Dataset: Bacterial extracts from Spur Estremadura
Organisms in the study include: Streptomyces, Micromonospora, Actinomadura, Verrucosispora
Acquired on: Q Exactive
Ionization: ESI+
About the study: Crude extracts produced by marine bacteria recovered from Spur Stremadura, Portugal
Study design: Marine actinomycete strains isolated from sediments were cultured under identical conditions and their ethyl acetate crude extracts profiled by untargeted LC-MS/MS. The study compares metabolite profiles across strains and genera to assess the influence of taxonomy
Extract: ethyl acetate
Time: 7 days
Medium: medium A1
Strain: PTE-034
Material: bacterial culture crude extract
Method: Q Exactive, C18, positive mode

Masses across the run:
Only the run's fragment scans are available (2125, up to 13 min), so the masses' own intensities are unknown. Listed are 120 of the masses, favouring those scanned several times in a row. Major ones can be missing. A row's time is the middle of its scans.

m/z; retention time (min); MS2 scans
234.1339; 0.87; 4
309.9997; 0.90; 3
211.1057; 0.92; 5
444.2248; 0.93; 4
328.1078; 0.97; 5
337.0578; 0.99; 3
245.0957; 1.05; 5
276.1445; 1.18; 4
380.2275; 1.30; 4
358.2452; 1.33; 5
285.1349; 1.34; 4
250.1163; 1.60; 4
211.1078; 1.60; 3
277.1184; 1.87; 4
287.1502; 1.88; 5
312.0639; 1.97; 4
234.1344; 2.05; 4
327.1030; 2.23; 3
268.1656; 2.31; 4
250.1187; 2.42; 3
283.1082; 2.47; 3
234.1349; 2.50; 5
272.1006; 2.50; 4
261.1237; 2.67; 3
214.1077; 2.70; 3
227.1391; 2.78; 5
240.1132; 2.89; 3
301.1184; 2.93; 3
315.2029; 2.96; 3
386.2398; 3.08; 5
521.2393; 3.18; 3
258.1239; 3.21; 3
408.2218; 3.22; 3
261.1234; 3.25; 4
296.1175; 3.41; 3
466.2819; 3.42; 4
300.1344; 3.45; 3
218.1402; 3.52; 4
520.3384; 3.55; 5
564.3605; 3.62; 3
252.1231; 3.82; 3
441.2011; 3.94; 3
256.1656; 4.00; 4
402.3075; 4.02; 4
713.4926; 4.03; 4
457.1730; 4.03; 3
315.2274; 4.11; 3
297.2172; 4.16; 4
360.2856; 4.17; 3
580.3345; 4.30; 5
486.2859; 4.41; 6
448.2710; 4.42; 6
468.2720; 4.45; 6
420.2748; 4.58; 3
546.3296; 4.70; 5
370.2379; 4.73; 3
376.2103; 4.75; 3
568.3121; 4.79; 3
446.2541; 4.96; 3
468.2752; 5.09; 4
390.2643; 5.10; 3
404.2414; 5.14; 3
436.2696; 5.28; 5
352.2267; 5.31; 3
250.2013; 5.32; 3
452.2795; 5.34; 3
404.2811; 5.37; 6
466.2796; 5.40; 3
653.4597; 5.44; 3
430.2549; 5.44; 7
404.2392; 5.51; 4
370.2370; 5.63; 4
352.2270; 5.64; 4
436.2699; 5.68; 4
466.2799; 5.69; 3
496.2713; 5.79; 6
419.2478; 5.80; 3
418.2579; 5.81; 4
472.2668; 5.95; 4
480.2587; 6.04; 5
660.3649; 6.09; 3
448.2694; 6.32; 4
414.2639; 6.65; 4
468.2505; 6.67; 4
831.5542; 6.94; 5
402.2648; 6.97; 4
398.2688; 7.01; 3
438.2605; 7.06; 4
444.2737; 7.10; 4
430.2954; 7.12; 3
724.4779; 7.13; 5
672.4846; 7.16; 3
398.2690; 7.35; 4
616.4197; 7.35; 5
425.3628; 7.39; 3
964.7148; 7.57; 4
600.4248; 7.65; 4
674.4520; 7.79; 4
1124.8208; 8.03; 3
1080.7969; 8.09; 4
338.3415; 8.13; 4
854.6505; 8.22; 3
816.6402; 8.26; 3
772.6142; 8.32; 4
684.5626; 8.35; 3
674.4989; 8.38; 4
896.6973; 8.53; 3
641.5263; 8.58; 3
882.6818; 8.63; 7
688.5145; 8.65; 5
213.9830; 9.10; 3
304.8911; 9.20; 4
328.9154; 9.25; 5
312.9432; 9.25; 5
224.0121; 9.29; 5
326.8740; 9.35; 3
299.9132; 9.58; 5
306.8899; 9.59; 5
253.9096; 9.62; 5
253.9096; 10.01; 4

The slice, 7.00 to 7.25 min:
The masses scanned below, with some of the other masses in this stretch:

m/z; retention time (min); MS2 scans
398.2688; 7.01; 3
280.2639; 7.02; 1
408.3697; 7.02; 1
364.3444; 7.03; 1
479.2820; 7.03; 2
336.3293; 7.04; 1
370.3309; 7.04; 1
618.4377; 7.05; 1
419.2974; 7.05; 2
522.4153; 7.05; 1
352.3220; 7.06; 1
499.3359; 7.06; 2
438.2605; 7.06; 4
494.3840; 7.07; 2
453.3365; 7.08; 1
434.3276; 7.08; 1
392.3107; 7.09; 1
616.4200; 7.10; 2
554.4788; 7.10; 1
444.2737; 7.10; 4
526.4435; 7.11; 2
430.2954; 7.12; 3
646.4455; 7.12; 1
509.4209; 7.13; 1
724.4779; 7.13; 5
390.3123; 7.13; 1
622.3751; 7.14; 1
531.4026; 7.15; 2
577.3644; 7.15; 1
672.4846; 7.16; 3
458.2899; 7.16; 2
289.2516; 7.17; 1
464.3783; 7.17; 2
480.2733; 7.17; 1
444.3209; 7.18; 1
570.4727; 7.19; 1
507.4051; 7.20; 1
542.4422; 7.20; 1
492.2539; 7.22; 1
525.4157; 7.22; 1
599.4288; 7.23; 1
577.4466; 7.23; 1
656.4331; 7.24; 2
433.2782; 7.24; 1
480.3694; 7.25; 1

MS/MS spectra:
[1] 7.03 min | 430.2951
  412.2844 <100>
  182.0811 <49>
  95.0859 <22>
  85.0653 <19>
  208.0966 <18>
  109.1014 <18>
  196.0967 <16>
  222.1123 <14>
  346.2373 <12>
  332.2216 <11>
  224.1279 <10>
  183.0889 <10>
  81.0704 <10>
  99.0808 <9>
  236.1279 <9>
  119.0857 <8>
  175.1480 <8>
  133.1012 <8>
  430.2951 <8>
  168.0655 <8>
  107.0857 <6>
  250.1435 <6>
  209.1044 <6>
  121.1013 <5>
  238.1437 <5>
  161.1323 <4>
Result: Ion C26H40NO4+, likely [M+H]+ of C26H39NO4; structure open. Class: Prenol lipids.
Annotated peaks:
430.2951 C26H40NO4+ (precursor)
412.2844 C26H38NO3+ (H2O lost)
346.2373 C21H32NO3+ (C5H8O lost)
332.2216 C20H30NO3+ (C6H10O lost)
250.1435 C14H20NO3+
238.1437 C13H20NO3+
236.1279 C13H18NO3+
224.1279 C12H18NO3+
222.1123 C12H16NO3+
208.0966 C11H14NO3+
196.0967 C10H14NO3+
183.0889 C9H13NO3+•
182.0811 C9H12NO3+
175.1480 C13H19+
168.0655 C8H10NO3+
161.1323 C12H17+
133.1012 C10H13+
121.1013 C9H13+
119.0857 C9H11+
109.1014 C8H13+
107.0857 C8H11+
99.0808 C6H11O+
95.0859 C7H11+
85.0653 C5H9O+
81.0704 C6H9+
Structure candidates for C26H39NO4 [M+H]+, most likely first:
Piericidin A5, CCC=C(C)C(O)C(C)C=C(C)C=CCC(C)=CCc1[nH]c(OC)c(OC)c(=O)c1C, p=0.14
CC=C(C)C(O)C(C)C=C(C=CCC(C)=CCc1[nH]c(OC)c(OC)c(=O)c1C)CC, p=0.06
Piericidin B, CC=C(C)C(OC)C(C)C=C(C)C=CCC(C)=CCc1nc(OC)c(OC)c(O)c1C, p=0.05
Piericidin-A2, CC=C(C)C(O)C(C)C=C(C)C=C(C)CC(C)=CCc1nc(OC)c(OC)c(O)c1C, p=0.05
other, p=0.70

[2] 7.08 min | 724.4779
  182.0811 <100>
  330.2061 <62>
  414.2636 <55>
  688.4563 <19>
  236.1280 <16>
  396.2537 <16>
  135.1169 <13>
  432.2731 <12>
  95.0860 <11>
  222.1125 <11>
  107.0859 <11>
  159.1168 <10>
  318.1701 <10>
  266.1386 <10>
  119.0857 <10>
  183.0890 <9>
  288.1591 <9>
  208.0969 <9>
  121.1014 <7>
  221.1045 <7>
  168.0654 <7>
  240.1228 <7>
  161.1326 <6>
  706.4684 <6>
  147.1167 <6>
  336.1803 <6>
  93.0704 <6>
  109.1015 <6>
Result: Ion formula probably C41H67NNaO8+. Another ion of the same compound would help confirm this.
Annotated peaks:
706.4684 C41H65NNaO7+ (H2O lost)
266.1386 C14H20NO4+
240.1228 C12H18NO4+
236.1280 C13H18NO3+
222.1125 C12H16NO3+
208.0969 C11H14NO3+
182.0811 C9H12NO3+
168.0654 C8H10NO3+
161.1326 C12H17+
159.1168 C12H15+
147.1167 C11H15+
135.1169 C10H15+
121.1014 C9H13+
119.0857 C9H11+
109.1015 C8H13+
107.0859 C8H11+
95.0860 C7H11+
93.0704 C7H9+

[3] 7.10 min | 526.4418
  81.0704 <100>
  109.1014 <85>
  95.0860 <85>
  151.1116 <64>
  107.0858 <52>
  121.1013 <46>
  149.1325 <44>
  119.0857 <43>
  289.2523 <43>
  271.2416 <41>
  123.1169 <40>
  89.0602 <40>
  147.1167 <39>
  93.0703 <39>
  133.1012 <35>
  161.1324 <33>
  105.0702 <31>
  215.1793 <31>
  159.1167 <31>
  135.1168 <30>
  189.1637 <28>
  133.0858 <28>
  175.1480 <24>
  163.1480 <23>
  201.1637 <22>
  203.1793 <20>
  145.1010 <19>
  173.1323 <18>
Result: Fragments with one fitting formula: 173.1323 C13H17+, 163.1480 C12H19+, 161.1324 C12H17+, 159.1167 C12H15+, 149.1325 C11H17+, 147.1167 C11H15+, 145.1010 C11H13+, 135.1168 C10H15+, 133.1012 C10H13+, 123.1169 C9H15+, 121.1013 C9H13+, 119.0857 C9H11+, 109.1014 C8H13+, 107.0858 C8H11+, 105.0702 C8H9+, 95.0860 C7H11+, 93.0703 C7H9+, 89.0602 C4H9O2+, 81.0704 C6H9+.

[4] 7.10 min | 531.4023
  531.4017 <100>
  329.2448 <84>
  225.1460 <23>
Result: Ion C31H56NaO5+, likely [M+Na]+ of C31H56O5; structure open. Another ion of the same compound would help confirm this.
Annotated peaks:
531.4017 C31H56NaO5+ (precursor)
329.2448 C20H34NaO2+
225.1460 C11H22NaO3+

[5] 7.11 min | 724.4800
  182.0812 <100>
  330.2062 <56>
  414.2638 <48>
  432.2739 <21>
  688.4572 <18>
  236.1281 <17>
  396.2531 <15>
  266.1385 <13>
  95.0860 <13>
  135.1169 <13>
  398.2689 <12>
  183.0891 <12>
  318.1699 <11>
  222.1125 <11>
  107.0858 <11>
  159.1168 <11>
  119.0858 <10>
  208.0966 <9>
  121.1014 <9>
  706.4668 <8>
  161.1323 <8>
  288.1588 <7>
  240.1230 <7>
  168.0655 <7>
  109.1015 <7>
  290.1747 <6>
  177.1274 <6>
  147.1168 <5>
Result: Mass differences fit 2 H2O to 688.4572. Fragments with one fitting formula: 161.1323 C12H17+, 159.1168 C12H15+, 147.1168 C11H15+, 135.1169 C10H15+, 121.1014 C9H13+, 119.0858 C9H11+, 109.1015 C8H13+, 107.0858 C8H11+, 95.0860 C7H11+. Ranked ion formulas (unconfirmed): C43H66NO8+ 0.41.

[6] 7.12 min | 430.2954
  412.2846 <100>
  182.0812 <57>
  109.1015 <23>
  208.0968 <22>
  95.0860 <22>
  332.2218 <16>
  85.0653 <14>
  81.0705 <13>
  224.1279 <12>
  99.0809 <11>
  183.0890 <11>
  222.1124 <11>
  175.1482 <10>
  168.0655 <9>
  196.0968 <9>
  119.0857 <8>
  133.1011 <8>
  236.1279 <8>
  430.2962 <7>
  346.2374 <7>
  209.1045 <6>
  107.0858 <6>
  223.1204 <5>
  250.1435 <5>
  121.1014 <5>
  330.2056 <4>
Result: Ion C26H40NO4+, likely [M+H]+ of C26H39NO4; structure open. Class: Prenol lipids.
Annotated peaks:
430.2962 C26H40NO4+ (precursor)
412.2846 C26H38NO3+ (H2O lost)
346.2374 C21H32NO3+ (C5H8O lost)
332.2218 C20H30NO3+ (C6H10O lost)
330.2056 C20H28NO3+
250.1435 C14H20NO3+
236.1279 C13H18NO3+
224.1279 C12H18NO3+
222.1124 C12H16NO3+
208.0968 C11H14NO3+
196.0968 C10H14NO3+
183.0890 C9H13NO3+•
182.0812 C9H12NO3+
175.1482 C13H19+
168.0655 C8H10NO3+
133.1011 C10H13+
121.1014 C9H13+
119.0857 C9H11+
109.1015 C8H13+
107.0858 C8H11+
99.0809 C6H11O+
95.0860 C7H11+
85.0653 C5H9O+
81.0705 C6H9+
Structure candidates for C26H39NO4 [M+H]+, most likely first:
Piericidin A5, CCC=C(C)C(O)C(C)C=C(C)C=CCC(C)=CCc1[nH]c(OC)c(OC)c(=O)c1C, p=0.14
CC=C(C)C(O)C(C)C=C(C=CCC(C)=CCc1[nH]c(OC)c(OC)c(=O)c1C)CC, p=0.06
Piericidin B, CC=C(C)C(OC)C(C)C=C(C)C=CCC(C)=CCc1nc(OC)c(OC)c(O)c1C, p=0.05
Piericidin-A2, CC=C(C)C(O)C(C)C=C(C)C=C(C)CC(C)=CCc1nc(OC)c(OC)c(O)c1C, p=0.05
other, p=0.70

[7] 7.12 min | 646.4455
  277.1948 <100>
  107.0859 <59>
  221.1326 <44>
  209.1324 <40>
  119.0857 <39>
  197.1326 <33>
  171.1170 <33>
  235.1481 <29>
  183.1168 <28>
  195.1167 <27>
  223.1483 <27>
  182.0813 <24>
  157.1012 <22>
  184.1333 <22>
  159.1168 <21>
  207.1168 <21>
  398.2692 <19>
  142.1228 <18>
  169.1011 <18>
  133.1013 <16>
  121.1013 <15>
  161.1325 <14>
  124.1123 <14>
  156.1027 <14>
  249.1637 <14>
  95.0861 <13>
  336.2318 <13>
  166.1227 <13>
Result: Fragments with one fitting formula: 171.1170 C13H15+, 169.1011 C13H13+, 161.1325 C12H17+, 159.1168 C12H15+, 157.1012 C12H13+, 156.1027 C8H14NO2+, 133.1013 C10H13+, 124.1123 C8H14N+, 121.1013 C9H13+, 119.0857 C9H11+, 107.0859 C8H11+, 95.0861 C7H11+. Ranked ion formulas (unconfirmed): C34H65NO8P+ 0.45; C41H60NO5+ 0.10.

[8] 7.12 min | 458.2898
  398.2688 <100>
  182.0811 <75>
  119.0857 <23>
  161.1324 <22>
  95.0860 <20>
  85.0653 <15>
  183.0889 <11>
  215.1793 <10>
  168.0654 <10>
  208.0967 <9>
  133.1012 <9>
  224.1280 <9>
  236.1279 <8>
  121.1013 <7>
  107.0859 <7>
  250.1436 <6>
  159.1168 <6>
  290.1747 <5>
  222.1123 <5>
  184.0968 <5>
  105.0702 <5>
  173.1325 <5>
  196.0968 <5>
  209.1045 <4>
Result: Tentatively CC=C(C)C(O)C(C)C=C(C)C=CCC(C)=CCc1nc(OC)c(OC)c(OC(C)=O)c1C or a related isomer (C27H39NO5, [M+H]+). Class: Prenol lipids.
Annotated peaks:
398.2688 C25H36NO3+ (C2H4O2 lost)
290.1747 C17H24NO3+
250.1436 C14H20NO3+
236.1279 C13H18NO3+
224.1280 C12H18NO3+
222.1123 C12H16NO3+
215.1793 C16H23+
208.0967 C11H14NO3+
196.0968 C10H14NO3+
184.0968 C9H14NO3+
183.0889 C9H13NO3+•
182.0811 C9H12NO3+
173.1325 C13H17+
168.0654 C8H10NO3+
161.1324 C12H17+
159.1168 C12H15+
133.1012 C10H13+
121.1013 C9H13+
119.0857 C9H11+
107.0859 C8H11+
105.0702 C8H9+
95.0860 C7H11+
85.0653 C5H9O+
Structure candidates for C27H39NO5 [M+H]+, most likely first:
CC=C(C)C(O)C(C)C=C(C)C=CCC(C)=CCc1nc(OC)c(OC)c(OC(C)=O)c1C, p=0.12
other, p=0.88

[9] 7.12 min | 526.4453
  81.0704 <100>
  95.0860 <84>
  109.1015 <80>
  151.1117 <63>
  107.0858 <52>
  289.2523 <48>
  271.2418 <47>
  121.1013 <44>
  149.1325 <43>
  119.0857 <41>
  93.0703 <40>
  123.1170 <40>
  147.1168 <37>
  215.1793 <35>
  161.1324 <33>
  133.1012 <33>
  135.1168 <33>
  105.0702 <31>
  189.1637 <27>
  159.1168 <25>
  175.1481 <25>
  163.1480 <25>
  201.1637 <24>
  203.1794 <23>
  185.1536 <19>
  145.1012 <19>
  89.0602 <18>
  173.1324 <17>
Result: Comes out with scan 4, and together they fit one molecule, C31H56O5, as [M+Na]+ there and [M+NH4]+ here. The ion is then C31H60NO5+.
Annotated peaks:
289.2523 C20H33O+
271.2418 C20H31+
215.1793 C16H23+
203.1794 C15H23+
201.1637 C15H21+
189.1637 C14H21+
185.1536 C11H21O2+
175.1481 C13H19+
173.1324 C13H17+
163.1480 C12H19+
161.1324 C12H17+
159.1168 C12H15+
151.1117 C10H15O+
149.1325 C11H17+
147.1168 C11H15+
145.1012 C11H13+
135.1168 C10H15+
133.1012 C10H13+
123.1170 C9H15+
121.1013 C9H13+
119.0857 C9H11+
109.1015 C8H13+
107.0858 C8H11+
105.0702 C8H9+
95.0860 C7H11+
93.0703 C7H9+
81.0704 C6H9+

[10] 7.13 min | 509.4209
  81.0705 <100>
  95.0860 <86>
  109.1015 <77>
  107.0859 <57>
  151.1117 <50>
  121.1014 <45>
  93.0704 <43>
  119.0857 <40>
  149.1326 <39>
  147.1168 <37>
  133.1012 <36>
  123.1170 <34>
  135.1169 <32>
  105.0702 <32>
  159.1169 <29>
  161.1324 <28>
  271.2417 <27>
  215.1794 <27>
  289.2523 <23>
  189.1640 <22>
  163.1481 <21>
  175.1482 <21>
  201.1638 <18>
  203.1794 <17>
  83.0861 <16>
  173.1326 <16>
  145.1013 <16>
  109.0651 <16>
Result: Appears at about the same time as scan 4, and the two masses fit one molecule, C31H56O5, as [M+Na]+ there and [M+H]+ here. The ion is then C31H57O5+.
Annotated peaks:
289.2523 C20H33O+
271.2417 C20H31+
215.1794 C16H23+
203.1794 C15H23+
201.1638 C15H21+
189.1640 C14H21+
175.1482 C13H19+
173.1326 C13H17+
163.1481 C12H19+
161.1324 C12H17+
159.1169 C12H15+
151.1117 C10H15O+
149.1326 C11H17+
147.1168 C11H15+
145.1013 C11H13+
135.1169 C10H15+
133.1012 C10H13+
123.1170 C9H15+
121.1014 C9H13+
119.0857 C9H11+
109.1015 C8H13+
109.0651 C7H9O+
107.0859 C8H11+
105.0702 C8H9+
95.0860 C7H11+
93.0704 C7H9+
83.0861 C6H11+
81.0705 C6H9+

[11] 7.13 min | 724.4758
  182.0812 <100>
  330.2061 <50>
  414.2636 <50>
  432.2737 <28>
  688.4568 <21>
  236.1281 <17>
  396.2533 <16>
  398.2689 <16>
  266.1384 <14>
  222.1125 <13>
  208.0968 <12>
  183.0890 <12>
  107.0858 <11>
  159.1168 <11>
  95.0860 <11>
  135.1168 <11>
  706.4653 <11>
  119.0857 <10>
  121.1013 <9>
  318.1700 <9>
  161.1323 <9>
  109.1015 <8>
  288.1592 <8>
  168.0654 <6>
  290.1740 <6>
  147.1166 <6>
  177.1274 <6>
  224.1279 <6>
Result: Ion formula probably C41H67NNaO8+. Another ion of the same compound would help confirm this.
Annotated peaks:
706.4653 C41H65NNaO7+ (H2O lost)
236.1281 C13H18NO3+
224.1279 C12H18NO3+
222.1125 C12H16NO3+
208.0968 C11H14NO3+
183.0890 C9H13NO3+•
182.0812 C9H12NO3+
177.1274 C12H17O+
168.0654 C8H10NO3+
161.1323 C12H17+
159.1168 C12H15+
147.1166 C11H15+
135.1168 C10H15+
121.1013 C9H13+
119.0857 C9H11+
109.1015 C8H13+
107.0858 C8H11+
95.0860 C7H11+

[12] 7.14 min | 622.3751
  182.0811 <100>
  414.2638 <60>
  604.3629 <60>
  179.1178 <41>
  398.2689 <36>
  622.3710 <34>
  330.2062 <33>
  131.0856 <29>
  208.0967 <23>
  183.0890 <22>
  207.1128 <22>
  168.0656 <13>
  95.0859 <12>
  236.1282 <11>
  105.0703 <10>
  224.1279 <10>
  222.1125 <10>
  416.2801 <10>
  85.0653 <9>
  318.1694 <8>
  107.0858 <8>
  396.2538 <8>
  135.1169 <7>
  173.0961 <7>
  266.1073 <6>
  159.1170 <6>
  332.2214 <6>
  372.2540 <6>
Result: Mass differences fit H2O to 604.3629. Fragments with one fitting formula: 159.1170 C12H15+, 135.1169 C10H15+, 131.0856 C10H11+, 107.0858 C8H11+, 105.0703 C8H9+, 95.0859 C7H11+, 85.0653 C5H9O+.

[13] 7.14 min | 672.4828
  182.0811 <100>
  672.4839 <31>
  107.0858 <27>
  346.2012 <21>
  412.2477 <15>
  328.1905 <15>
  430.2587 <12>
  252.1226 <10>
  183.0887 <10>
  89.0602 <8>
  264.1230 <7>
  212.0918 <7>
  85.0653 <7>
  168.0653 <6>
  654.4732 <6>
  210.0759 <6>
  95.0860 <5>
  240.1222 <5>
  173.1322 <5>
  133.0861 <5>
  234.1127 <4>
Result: Composition C40H66NO7+; not identified further.
Annotated peaks:
672.4839 C40H66NO7+ (precursor)
654.4732 C40H64NO6+ (H2O lost)
430.2587 C25H36NO5+
412.2477 C25H34NO4+
346.2012 C20H28NO4+
328.1905 C20H26NO3+
264.1230 C14H18NO4+
252.1226 C13H18NO4+
240.1222 C12H18NO4+
234.1127 C13H16NO3+
212.0918 C10H14NO4+
210.0759 C10H12NO4+
182.0811 C9H12NO3+
173.1322 C13H17+
168.0653 C8H10NO3+
107.0858 C8H11+
95.0860 C7H11+
85.0653 C5H9O+

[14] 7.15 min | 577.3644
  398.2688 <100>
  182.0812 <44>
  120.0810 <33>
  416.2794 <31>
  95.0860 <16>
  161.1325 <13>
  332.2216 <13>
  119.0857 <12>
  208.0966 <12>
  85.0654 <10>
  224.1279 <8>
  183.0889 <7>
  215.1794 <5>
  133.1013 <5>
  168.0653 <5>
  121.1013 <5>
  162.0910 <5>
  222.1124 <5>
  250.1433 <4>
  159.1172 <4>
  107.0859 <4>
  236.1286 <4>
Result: Fragments with one fitting formula: 161.1325 C12H17+, 133.1013 C10H13+, 120.0810 C8H10N+, 119.0857 C9H11+, 95.0860 C7H11+, 85.0654 C5H9O+. Ranked ion formulas (unconfirmed): C35H49N2O5+ 0.08.

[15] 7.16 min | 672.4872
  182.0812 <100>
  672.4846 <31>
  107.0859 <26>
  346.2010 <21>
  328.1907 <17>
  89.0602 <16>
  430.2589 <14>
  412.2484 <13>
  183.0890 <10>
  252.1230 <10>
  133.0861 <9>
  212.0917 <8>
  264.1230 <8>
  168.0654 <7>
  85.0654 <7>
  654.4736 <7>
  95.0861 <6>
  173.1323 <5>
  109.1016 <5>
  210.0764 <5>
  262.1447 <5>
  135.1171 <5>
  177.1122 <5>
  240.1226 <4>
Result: Composition C40H66NO7+; not identified further.
Annotated peaks:
672.4846 C40H66NO7+ (precursor)
654.4736 C40H64NO6+ (H2O lost)
430.2589 C25H36NO5+
412.2484 C25H34NO4+
346.2010 C20H28NO4+
328.1907 C20H26NO3+
264.1230 C14H18NO4+
262.1447 C15H20NO3+
252.1230 C13H18NO4+
240.1226 C12H18NO4+
212.0917 C10H14NO4+
210.0764 C10H12NO4+
182.0812 C9H12NO3+
173.1323 C13H17+
168.0654 C8H10NO3+
135.1171 C10H15+
109.1016 C8H13+
107.0859 C8H11+
95.0861 C7H11+
85.0654 C5H9O+

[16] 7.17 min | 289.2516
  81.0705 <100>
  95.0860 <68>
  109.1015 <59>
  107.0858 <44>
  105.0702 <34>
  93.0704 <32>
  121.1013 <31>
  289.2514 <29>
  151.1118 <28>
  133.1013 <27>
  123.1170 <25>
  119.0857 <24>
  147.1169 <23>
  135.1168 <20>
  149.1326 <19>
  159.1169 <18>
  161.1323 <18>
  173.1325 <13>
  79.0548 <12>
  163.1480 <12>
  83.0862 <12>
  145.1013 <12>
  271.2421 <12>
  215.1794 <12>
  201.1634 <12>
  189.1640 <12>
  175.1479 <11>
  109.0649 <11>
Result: Composition C20H33O+; not identified further.
Annotated peaks:
289.2514 C20H33O+ (precursor)
271.2421 C20H31+ (H2O lost)
215.1794 C16H23+ (C4H10O lost)
201.1634 C15H21+ (C5H12O lost)
189.1640 C14H21+
175.1479 C13H19+
173.1325 C13H17+
163.1480 C12H19+
161.1323 C12H17+
159.1169 C12H15+
151.1118 C10H15O+
149.1326 C11H17+
147.1169 C11H15+
145.1013 C11H13+
135.1168 C10H15+
133.1013 C10H13+
123.1170 C9H15+
121.1013 C9H13+
119.0857 C9H11+
109.1015 C8H13+
109.0649 C7H9O+
107.0858 C8H11+
105.0702 C8H9+
95.0860 C7H11+
93.0704 C7H9+
83.0862 C6H11+
81.0705 C6H9+
79.0548 C6H7+

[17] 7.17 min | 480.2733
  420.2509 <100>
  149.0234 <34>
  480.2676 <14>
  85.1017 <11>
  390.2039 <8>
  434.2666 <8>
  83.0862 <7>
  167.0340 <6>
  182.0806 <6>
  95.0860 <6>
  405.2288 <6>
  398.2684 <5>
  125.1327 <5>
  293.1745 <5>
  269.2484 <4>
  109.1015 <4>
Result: Comes out with scan 8, and together they fit one molecule, C27H39NO5, as [M+H]+ there and [M+Na]+ here. Without that clue: Mass differences fit C2H4O2 to 420.2509. Fragments with one fitting formula: 125.1327 C9H17+, 95.0860 C7H11+, 85.1017 C6H13+, 83.0862 C6H11+. Ranked ion formulas (unconfirmed): C22H43NO8P+ 0.32; C24H38N3O7+ 0.09.

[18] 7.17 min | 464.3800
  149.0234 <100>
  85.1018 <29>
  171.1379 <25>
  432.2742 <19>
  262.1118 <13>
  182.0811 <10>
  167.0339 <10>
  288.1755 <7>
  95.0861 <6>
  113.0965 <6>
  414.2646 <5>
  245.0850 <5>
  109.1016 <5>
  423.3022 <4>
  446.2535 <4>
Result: Fragments with one fitting formula: 113.0965 C7H13O+, 95.0861 C7H11+, 85.1018 C6H13+.

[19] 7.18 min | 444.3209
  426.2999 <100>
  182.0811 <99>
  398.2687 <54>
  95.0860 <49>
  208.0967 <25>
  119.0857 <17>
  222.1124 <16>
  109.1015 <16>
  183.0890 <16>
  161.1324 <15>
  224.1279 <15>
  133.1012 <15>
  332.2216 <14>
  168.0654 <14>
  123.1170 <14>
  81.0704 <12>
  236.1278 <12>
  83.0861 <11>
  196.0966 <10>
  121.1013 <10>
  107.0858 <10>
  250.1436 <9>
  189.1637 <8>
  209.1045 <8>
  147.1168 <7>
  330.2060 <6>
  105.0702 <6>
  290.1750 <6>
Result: Fragments with one fitting formula: 161.1324 C12H17+, 147.1168 C11H15+, 133.1012 C10H13+, 123.1170 C9H15+, 121.1013 C9H13+, 119.0857 C9H11+, 109.1015 C8H13+, 107.0858 C8H11+, 105.0702 C8H9+, 95.0860 C7H11+, 83.0861 C6H11+, 81.0704 C6H9+.

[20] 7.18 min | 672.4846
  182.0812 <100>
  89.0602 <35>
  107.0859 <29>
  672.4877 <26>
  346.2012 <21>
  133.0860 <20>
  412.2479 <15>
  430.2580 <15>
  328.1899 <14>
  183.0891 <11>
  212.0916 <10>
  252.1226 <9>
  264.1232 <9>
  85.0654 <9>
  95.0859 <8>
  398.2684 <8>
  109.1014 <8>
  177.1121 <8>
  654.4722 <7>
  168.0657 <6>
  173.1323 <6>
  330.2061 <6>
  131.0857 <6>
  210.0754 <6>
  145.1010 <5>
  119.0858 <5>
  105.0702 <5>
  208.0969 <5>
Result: Composition C40H66NO7+; not identified further.
Annotated peaks:
672.4877 C40H66NO7+ (precursor)
654.4722 C40H64NO6+ (H2O lost)
430.2580 C25H36NO5+
412.2479 C25H34NO4+
398.2684 C25H36NO3+
346.2012 C20H28NO4+
330.2061 C20H28NO3+
328.1899 C20H26NO3+
264.1232 C14H18NO4+
252.1226 C13H18NO4+
212.0916 C10H14NO4+
210.0754 C10H12NO4+
208.0969 C11H14NO3+
183.0891 C9H13NO3+•
182.0812 C9H12NO3+
173.1323 C13H17+
168.0657 C8H10NO3+
145.1010 C11H13+
131.0857 C10H11+
119.0858 C9H11+
109.1014 C8H13+
107.0859 C8H11+
105.0702 C8H9+
95.0859 C7H11+
85.0654 C5H9O+

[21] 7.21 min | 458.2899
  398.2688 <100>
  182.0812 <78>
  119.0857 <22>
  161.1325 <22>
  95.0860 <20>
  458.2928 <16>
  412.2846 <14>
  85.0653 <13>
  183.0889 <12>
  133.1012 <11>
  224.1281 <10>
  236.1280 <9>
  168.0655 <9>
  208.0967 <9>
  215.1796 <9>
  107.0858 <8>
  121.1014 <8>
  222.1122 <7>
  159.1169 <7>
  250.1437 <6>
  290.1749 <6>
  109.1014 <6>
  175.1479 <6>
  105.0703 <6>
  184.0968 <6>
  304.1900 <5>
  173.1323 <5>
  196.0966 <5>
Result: Tentatively CC=C(C)C(O)C(C)C=C(C)C=CCC(C)=CCc1nc(OC)c(OC)c(OC(C)=O)c1C or a related isomer (C27H39NO5, [M+H]+). Class: Prenol lipids.
Annotated peaks:
458.2928 C27H40NO5+ (precursor)
412.2846 C26H38NO3+ (CH2O2 lost)
398.2688 C25H36NO3+ (C2H4O2 lost)
304.1900 C18H26NO3+
290.1749 C17H24NO3+
250.1437 C14H20NO3+
236.1280 C13H18NO3+
224.1281 C12H18NO3+
222.1122 C12H16NO3+
215.1796 C16H23+
208.0967 C11H14NO3+
196.0966 C10H14NO3+
184.0968 C9H14NO3+
183.0889 C9H13NO3+•
182.0812 C9H12NO3+
175.1479 C13H19+
173.1323 C13H17+
168.0655 C8H10NO3+
161.1325 C12H17+
159.1169 C12H15+
133.1012 C10H13+
121.1014 C9H13+
119.0857 C9H11+
109.1014 C8H13+
107.0858 C8H11+
105.0703 C8H9+
95.0860 C7H11+
85.0653 C5H9O+
Structure candidates for C27H39NO5 [M+H]+, most likely first:
CC=C(C)C(O)C(C)C=C(C)C=CCC(C)=CCc1nc(OC)c(OC)c(OC(C)=O)c1C, p=0.12
other, p=0.88

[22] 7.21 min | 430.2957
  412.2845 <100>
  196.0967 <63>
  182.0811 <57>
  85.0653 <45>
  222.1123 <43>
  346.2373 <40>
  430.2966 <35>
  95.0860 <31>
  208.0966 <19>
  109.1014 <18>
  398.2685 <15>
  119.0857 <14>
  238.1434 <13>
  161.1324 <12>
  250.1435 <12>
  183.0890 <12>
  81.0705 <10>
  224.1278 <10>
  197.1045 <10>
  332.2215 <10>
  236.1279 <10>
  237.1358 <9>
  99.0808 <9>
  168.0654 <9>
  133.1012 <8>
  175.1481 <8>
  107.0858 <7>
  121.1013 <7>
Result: Composition C26H40NO4+; not identified further. Class: Prenol lipids.
Annotated peaks:
430.2966 C26H40NO4+ (precursor)
412.2845 C26H38NO3+ (H2O lost)
398.2685 C25H36NO3+ (CH4O lost)
346.2373 C21H32NO3+ (C5H8O lost)
332.2215 C20H30NO3+ (C6H10O lost)
250.1435 C14H20NO3+
238.1434 C13H20NO3+
236.1279 C13H18NO3+
224.1278 C12H18NO3+
222.1123 C12H16NO3+
208.0966 C11H14NO3+
197.1045 C10H15NO3+•
196.0967 C10H14NO3+
183.0890 C9H13NO3+•
182.0811 C9H12NO3+
175.1481 C13H19+
168.0654 C8H10NO3+
161.1324 C12H17+
133.1012 C10H13+
121.1013 C9H13+
119.0857 C9H11+
109.1014 C8H13+
107.0858 C8H11+
99.0808 C6H11O+
95.0860 C7H11+
85.0653 C5H9O+
81.0705 C6H9+

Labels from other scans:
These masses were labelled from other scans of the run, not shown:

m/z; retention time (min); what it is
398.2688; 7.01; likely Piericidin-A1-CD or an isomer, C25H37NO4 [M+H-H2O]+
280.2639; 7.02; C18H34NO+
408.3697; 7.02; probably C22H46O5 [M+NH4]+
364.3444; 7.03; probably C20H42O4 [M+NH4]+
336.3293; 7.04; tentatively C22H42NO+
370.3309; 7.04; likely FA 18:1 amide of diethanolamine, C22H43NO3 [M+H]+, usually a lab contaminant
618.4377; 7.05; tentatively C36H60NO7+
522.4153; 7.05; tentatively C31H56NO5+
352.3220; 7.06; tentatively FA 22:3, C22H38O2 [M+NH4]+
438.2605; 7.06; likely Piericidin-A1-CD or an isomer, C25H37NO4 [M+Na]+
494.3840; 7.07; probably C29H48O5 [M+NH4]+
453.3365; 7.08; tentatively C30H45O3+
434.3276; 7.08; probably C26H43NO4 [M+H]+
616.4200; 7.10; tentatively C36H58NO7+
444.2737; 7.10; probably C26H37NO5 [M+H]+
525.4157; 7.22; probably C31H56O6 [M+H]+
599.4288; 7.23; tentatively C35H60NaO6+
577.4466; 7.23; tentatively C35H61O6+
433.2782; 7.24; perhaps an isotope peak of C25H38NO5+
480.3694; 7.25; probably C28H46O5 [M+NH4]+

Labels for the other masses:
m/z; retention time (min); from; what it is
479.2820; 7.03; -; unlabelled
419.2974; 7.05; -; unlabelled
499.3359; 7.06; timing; probably [M+Na]+ of the molecule that gives 494.3840 (C29H48O5)
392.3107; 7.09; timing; probably [M+Na]+ of the molecule that gives 370.3309 (likely FA 18:1 amide of diethanolamine), usually a lab contaminant
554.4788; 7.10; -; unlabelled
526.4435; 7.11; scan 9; probably C31H56O5 [M+NH4]+
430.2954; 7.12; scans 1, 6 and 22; probably C26H39NO4 [M+H]+
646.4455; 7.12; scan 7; unlabelled
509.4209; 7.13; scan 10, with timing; probably [M+H]+ of the molecule that gives 526.4435 (C31H56O5)
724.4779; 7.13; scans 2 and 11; tentatively C41H67NNaO8+
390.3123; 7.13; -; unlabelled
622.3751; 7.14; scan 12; unlabelled
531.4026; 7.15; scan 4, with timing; probably [M+Na]+ of the molecule that gives 526.4435 (C31H56O5)
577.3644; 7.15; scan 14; unlabelled
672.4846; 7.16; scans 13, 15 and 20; C40H66NO7+
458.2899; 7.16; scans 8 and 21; tentatively CC=C(C)C(O)C(C)C=C(C)C=CCC(C)=CCc1nc(OC)c(OC)c(OC(C)=O)c1C or an isomer, C27H39NO5 [M+H]+
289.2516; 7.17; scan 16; C20H33O+
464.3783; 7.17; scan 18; unlabelled
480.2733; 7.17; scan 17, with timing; probably [M+Na]+ of the molecule that gives 458.2899 (C27H39NO5)
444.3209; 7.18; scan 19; unlabelled
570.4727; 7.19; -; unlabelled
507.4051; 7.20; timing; probably [M+H-H2O]+ of the molecule that gives 525.4157 (C31H56O6)
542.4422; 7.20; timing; probably [M+NH4]+ of the molecule that gives 525.4157 (C31H56O6)
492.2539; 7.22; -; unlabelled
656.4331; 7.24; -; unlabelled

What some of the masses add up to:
- At 7.04 min, 2 masses probably come from one molecule, likely FA 18:1 amide of diethanolamine (C22H43NO3), usually a lab contaminant: 370.3309 [M+H]+ and 392.3107 [M+Na]+.
- At 7.07 min, 2 masses probably come from one molecule, C29H48O5: 494.3840 [M+NH4]+ and 499.3359 [M+Na]+.
- At 7.11 min, 3 masses probably come from one molecule, C31H56O5: 526.4435 [M+NH4]+, 509.4209 [M+H]+ and 531.4026 [M+Na]+.
- At 7.16 min, 2 masses probably come from one molecule, tentatively CC=C(C)C(O)C(C)C=C(C)C=CCC(C)=CCc1nc(OC)c(OC)c(OC(C)=O)c1C or an isomer (C27H39NO5): 458.2899 [M+H]+ and 480.2733 [M+Na]+.
- At 7.22 min, 3 masses probably come from one molecule, C31H56O6: 525.4157 [M+H]+, 542.4422 [M+NH4]+ and 507.4051 [M+H-H2O]+.